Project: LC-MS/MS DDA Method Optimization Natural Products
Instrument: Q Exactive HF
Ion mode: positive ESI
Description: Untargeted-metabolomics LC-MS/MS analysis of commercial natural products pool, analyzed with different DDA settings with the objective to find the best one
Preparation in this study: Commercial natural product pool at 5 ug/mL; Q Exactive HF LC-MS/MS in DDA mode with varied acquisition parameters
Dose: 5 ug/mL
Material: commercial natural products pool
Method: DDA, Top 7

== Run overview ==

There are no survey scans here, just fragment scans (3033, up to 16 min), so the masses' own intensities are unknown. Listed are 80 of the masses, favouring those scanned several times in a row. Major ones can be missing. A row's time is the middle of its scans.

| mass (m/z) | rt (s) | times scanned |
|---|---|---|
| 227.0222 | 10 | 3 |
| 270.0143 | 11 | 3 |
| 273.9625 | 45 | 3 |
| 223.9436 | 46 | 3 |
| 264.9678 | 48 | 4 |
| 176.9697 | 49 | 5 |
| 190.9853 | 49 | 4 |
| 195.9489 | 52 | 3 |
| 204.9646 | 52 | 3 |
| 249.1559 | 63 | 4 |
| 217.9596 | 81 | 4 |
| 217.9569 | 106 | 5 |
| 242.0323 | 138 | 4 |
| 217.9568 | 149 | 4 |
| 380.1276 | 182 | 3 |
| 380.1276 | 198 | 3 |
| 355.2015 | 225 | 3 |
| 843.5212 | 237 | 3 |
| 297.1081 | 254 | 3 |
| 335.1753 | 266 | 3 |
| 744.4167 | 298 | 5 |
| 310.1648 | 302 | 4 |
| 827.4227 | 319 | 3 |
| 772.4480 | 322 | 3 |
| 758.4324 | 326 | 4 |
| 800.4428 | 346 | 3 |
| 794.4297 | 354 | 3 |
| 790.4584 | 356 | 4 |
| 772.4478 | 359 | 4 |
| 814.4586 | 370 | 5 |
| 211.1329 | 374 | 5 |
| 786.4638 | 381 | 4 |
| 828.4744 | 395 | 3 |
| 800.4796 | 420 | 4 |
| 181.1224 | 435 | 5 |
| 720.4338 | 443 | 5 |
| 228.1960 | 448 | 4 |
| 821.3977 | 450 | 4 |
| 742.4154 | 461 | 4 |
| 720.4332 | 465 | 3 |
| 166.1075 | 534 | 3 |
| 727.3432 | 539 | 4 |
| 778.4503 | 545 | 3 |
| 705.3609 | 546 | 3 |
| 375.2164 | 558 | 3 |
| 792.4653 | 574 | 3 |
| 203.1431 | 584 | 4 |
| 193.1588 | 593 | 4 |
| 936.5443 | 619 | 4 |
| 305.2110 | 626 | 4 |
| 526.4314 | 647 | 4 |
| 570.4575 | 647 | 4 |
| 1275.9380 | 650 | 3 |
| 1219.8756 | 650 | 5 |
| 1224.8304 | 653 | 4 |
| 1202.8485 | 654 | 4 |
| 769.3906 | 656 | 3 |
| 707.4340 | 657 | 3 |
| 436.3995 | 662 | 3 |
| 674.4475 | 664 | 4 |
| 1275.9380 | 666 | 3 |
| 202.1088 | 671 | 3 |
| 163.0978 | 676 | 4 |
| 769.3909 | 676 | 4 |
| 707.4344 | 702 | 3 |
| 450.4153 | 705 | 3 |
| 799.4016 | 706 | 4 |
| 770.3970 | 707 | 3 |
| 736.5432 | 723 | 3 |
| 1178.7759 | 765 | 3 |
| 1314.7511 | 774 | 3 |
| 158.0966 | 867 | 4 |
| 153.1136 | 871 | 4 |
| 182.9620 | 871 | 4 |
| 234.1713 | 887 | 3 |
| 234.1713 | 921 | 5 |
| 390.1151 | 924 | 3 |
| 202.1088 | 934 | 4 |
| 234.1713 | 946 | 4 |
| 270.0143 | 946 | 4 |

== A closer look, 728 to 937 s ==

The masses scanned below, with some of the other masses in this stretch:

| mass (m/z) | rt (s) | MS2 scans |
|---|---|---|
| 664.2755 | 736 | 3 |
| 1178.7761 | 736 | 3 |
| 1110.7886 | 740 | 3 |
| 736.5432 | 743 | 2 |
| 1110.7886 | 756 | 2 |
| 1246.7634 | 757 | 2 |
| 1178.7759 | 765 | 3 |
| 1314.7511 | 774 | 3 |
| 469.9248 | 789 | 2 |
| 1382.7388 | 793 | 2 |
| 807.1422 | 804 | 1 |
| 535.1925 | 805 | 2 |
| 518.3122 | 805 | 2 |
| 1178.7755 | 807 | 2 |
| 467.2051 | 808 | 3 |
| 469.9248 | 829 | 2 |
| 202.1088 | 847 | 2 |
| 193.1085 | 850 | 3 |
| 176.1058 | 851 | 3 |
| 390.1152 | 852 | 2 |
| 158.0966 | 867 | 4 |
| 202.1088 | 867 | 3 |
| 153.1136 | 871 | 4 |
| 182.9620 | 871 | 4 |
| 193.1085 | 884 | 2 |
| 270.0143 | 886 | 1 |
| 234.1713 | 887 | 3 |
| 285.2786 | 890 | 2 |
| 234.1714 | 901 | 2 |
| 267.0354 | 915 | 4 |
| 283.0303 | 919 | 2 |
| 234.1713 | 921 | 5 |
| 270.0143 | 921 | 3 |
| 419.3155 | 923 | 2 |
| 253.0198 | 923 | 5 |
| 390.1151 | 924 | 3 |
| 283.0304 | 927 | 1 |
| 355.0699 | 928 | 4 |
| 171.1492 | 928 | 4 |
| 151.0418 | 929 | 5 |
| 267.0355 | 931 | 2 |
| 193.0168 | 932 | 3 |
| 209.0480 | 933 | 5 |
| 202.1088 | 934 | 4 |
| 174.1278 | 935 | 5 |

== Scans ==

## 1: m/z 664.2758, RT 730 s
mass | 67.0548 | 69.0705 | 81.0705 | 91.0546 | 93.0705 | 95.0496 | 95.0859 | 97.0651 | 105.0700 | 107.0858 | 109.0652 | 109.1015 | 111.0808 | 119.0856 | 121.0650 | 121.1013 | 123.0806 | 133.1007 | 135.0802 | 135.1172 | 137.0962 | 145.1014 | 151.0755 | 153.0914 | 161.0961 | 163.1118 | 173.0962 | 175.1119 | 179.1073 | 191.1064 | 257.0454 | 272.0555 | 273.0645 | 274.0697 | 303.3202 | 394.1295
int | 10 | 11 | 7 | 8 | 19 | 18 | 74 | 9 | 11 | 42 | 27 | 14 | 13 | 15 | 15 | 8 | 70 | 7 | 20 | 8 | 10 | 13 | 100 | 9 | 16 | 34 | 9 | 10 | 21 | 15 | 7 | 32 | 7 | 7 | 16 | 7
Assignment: The ion is C36H42NO11+. Confidence 0.93.
Peaks:
67.0548 = C5H7+
69.0705 = C5H9+
81.0705 = C6H9+
91.0546 = C7H7+
93.0705 = C7H9+
95.0496 = C6H7O+
95.0859 = C7H11+
97.0651 = C6H9O+
105.0700 = C8H9+
107.0858 = C8H11+
109.0652 = C7H9O+
109.1015 = C8H13+
111.0808 = C7H11O+
119.0856 = C9H11+
121.0650 = C8H9O+
121.1013 = C9H13+
123.0806 = C8H11O+
133.1007 = C10H13+
135.0802 = C9H11O+
135.1172 = C10H15+
137.0962 = C9H13O+
145.1014 = C11H13+
151.0755 = C9H11O2+
153.0914 = C9H13O2+
161.0961 = C11H13O+
163.1118 = C11H15O+
173.0962 = C12H13O+
175.1119 = C12H15O+
179.1073 = C11H15O2+
191.1064 = C12H15O2+
257.0454 = C14H9O5+
272.0555 = C14H10NO5+
394.1295 = C22H20NO6+

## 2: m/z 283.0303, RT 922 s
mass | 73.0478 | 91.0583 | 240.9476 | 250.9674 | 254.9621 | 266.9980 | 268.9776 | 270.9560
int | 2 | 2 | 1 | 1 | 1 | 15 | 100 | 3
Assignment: Likely inorganic or metal-containing ion. Confidence 0.80.

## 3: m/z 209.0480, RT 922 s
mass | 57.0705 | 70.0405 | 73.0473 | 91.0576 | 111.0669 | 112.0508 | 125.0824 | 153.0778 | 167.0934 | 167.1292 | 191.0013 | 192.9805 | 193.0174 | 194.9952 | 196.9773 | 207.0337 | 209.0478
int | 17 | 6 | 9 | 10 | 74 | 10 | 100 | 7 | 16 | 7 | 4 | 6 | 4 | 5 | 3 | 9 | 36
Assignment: Low-mass fragments fit 111.0669 C4H7N4+, 70.0405 C2H4N3+. Formula: undetermined. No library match.

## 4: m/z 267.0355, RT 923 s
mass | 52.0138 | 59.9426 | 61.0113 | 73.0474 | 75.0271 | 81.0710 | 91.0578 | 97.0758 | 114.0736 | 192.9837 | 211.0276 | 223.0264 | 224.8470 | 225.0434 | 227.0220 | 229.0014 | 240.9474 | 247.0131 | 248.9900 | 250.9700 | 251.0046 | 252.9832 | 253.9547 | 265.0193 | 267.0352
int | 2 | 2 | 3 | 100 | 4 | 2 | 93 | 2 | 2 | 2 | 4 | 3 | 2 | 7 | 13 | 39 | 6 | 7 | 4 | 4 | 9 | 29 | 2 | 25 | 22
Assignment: Likely metal adduct ion. This scan alone may not settle the call. Confidence 0.95.

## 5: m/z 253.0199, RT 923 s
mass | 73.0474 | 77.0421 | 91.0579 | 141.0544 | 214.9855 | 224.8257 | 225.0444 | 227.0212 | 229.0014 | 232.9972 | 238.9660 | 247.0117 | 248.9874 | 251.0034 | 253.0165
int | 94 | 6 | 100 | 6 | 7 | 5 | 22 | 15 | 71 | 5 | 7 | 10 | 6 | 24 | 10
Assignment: Probably not a sample metabolite as such: iron adduct ion, FeC7H17O4S+. Confidence 0.92.

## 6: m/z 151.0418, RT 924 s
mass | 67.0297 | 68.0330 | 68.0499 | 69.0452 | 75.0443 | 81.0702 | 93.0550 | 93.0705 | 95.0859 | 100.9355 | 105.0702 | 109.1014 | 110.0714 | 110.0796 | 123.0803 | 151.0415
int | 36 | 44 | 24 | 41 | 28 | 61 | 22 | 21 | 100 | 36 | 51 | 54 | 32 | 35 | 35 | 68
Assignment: Low-mass fragments fit 93.0550 C3H9O3+, 75.0443 C3H7O2+. Formula: undetermined. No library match.

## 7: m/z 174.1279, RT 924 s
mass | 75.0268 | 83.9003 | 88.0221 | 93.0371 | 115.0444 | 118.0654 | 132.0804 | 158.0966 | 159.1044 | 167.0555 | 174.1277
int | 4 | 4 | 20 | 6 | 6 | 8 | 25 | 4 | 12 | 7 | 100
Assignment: Tentatively 2,2,4-Trimethyl-1,2-dihydroquinoline, CC1=CC(C)(C)Nc2ccccc21 (C12H15N, [M+H]+). Confidence 0.53.
Structure candidates for C12H15N [M+H]+, most likely first:
2,2,4-Trimethyl-1,2-dihydroquinoline, CC1=CC(C)(C)Nc2ccccc21: 53%
none of these: 47%
Peaks:
118.0654 = C8H8N+
132.0804 = C9H10N+
158.0966 = C11H12N+
159.1044 = C11H13N+•
174.1277 = C12H16N+ precursor

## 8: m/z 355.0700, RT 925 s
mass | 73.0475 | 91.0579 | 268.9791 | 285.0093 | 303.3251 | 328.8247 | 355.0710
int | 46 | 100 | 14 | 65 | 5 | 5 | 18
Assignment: Likely siloxane background ion. Confidence 0.95.

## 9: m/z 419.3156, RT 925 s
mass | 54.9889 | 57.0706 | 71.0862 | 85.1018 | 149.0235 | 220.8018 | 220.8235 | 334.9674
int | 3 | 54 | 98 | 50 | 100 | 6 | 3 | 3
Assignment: Likely formula C26H42O4 ([M+H]+, ion C26H43O4+). Confidence 0.98.
Peaks:
57.0706 = C4H9+
71.0862 = C5H11+
85.1018 = C6H13+
149.0235 = C8H5O3+

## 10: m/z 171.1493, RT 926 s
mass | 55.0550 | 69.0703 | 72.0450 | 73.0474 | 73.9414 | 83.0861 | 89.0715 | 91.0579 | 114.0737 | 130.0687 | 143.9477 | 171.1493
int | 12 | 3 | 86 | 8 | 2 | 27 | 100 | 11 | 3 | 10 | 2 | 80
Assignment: Likely formula C9H18N2O ([M+H]+, ion C9H19N2O+). Confidence 0.89.
Structure candidates for C9H18N2O [M+H]+, most likely first:
3-Cyclohexyl-1,1-dimethylurea, CN(C)C(=O)NC1CCCCC1: 15%
none of these: 85%
Peaks:
55.0550 = C4H7+
72.0450 = C3H6NO+
83.0861 = C6H11+
89.0715 = C3H9N2O+
171.1493 = C9H19N2O+ precursor

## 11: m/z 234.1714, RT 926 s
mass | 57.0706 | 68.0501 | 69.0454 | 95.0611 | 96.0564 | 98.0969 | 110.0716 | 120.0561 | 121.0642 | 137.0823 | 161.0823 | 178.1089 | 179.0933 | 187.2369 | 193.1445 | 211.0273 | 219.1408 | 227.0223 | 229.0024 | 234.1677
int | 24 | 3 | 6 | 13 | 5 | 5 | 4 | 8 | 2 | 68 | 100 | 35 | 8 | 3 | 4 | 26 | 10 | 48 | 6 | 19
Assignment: Likely formula C12H19N5 ([M+H]+, ion C12H20N5+). Confidence 0.75.
Peaks:
57.0706 = C4H9+
69.0454 = C3H5N2+
95.0611 = C5H7N2+
96.0564 = C4H6N3+
98.0969 = C6H12N+
120.0561 = C6H6N3+
137.0823 = C6H9N4+
161.0823 = C8H9N4+
178.1089 = C8H12N5+
193.1445 = C10H17N4+

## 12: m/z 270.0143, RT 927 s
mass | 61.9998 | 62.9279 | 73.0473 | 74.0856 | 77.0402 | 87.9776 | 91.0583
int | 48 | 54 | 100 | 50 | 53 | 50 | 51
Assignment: Likely siloxane background ion. This scan alone may not settle the call. Confidence 0.93.

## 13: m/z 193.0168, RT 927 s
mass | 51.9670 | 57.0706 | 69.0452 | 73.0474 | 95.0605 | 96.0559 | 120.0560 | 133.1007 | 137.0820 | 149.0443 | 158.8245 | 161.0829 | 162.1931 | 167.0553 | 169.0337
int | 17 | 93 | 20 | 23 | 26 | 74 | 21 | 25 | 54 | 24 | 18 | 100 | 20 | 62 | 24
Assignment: Formula: undetermined. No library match.

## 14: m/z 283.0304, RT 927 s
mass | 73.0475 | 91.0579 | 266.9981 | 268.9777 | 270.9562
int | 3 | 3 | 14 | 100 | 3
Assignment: Likely inorganic or metal-containing ion. Confidence 0.80.

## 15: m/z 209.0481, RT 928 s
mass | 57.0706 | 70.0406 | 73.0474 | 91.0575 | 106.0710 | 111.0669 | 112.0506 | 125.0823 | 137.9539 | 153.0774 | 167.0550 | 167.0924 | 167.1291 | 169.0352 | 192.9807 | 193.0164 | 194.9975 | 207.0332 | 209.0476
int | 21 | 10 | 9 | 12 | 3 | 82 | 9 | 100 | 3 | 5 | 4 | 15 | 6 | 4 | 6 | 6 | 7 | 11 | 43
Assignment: Low-mass fragments fit 111.0669 C4H7N4+. Formula: undetermined. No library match.

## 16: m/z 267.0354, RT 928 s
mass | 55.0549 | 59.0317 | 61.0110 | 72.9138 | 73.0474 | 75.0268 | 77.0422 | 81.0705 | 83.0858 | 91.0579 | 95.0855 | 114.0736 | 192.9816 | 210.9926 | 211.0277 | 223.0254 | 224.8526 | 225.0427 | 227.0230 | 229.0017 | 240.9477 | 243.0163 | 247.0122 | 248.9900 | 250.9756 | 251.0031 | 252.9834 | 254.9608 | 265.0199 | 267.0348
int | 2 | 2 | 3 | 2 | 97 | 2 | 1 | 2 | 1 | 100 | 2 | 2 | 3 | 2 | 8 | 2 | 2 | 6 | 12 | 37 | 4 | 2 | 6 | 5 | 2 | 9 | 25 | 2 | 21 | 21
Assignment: Likely inorganic or metal-containing ion. This scan alone may not settle the call. Confidence 0.78.

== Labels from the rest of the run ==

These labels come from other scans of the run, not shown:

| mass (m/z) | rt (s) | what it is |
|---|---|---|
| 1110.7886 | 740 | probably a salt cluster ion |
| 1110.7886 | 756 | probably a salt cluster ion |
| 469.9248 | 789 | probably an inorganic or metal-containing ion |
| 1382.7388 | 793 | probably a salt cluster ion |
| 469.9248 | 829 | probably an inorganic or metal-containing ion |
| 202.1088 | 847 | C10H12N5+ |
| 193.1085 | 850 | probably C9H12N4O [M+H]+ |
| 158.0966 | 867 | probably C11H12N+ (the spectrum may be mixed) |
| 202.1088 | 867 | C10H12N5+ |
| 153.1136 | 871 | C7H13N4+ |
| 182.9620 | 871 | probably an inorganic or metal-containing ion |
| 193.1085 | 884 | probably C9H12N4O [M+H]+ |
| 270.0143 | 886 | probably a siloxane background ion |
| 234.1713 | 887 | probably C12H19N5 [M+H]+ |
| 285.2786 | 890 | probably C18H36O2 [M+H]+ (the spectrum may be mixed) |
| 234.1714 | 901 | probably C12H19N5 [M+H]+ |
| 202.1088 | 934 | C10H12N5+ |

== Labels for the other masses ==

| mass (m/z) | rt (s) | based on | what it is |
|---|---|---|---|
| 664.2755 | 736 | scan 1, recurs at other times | C36H42NO11+ (perhaps background, or a peak's tail) |
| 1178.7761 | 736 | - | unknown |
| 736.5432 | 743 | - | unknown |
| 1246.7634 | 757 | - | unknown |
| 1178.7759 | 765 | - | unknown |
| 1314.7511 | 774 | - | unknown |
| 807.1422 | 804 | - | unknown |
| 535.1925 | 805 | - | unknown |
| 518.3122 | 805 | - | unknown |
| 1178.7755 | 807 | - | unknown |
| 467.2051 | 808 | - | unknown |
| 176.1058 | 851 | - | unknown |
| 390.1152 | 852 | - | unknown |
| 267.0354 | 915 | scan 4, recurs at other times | probably a metal adduct ion (perhaps background, or a peak's tail) |
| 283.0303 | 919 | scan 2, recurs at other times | probably an inorganic or metal-containing ion (perhaps background, or a peak's tail) |
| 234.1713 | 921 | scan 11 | probably C12H19N5 [M+H]+ |
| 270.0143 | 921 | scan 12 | probably a siloxane background ion |
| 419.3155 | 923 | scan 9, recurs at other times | probably C26H42O4 [M+H]+ (perhaps background, or a peak's tail) |
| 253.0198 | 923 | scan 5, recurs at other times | probably an iron adduct ion (perhaps background, or a peak's tail) |
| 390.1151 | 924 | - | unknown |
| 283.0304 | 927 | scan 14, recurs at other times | probably an inorganic or metal-containing ion (perhaps background, or a peak's tail) |
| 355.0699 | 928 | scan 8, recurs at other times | probably a siloxane background ion (perhaps background, or a peak's tail) |
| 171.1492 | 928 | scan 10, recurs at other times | probably C9H18N2O [M+H]+ (perhaps background, or a peak's tail) |
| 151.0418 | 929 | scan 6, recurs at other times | unknown (perhaps background, or a peak's tail) |
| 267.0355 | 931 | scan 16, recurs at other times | probably an inorganic or metal-containing ion (perhaps background, or a peak's tail) |
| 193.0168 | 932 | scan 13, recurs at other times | unknown (perhaps background, or a peak's tail) |
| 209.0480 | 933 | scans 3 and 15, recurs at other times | unknown (perhaps background, or a peak's tail) |
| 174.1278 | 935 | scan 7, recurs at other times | tentatively 2,2,4-Trimethyl-1,2-dihydroquinoline, C12H15N [M+H]+, usually a lab contaminant (perhaps background, or a peak's tail) |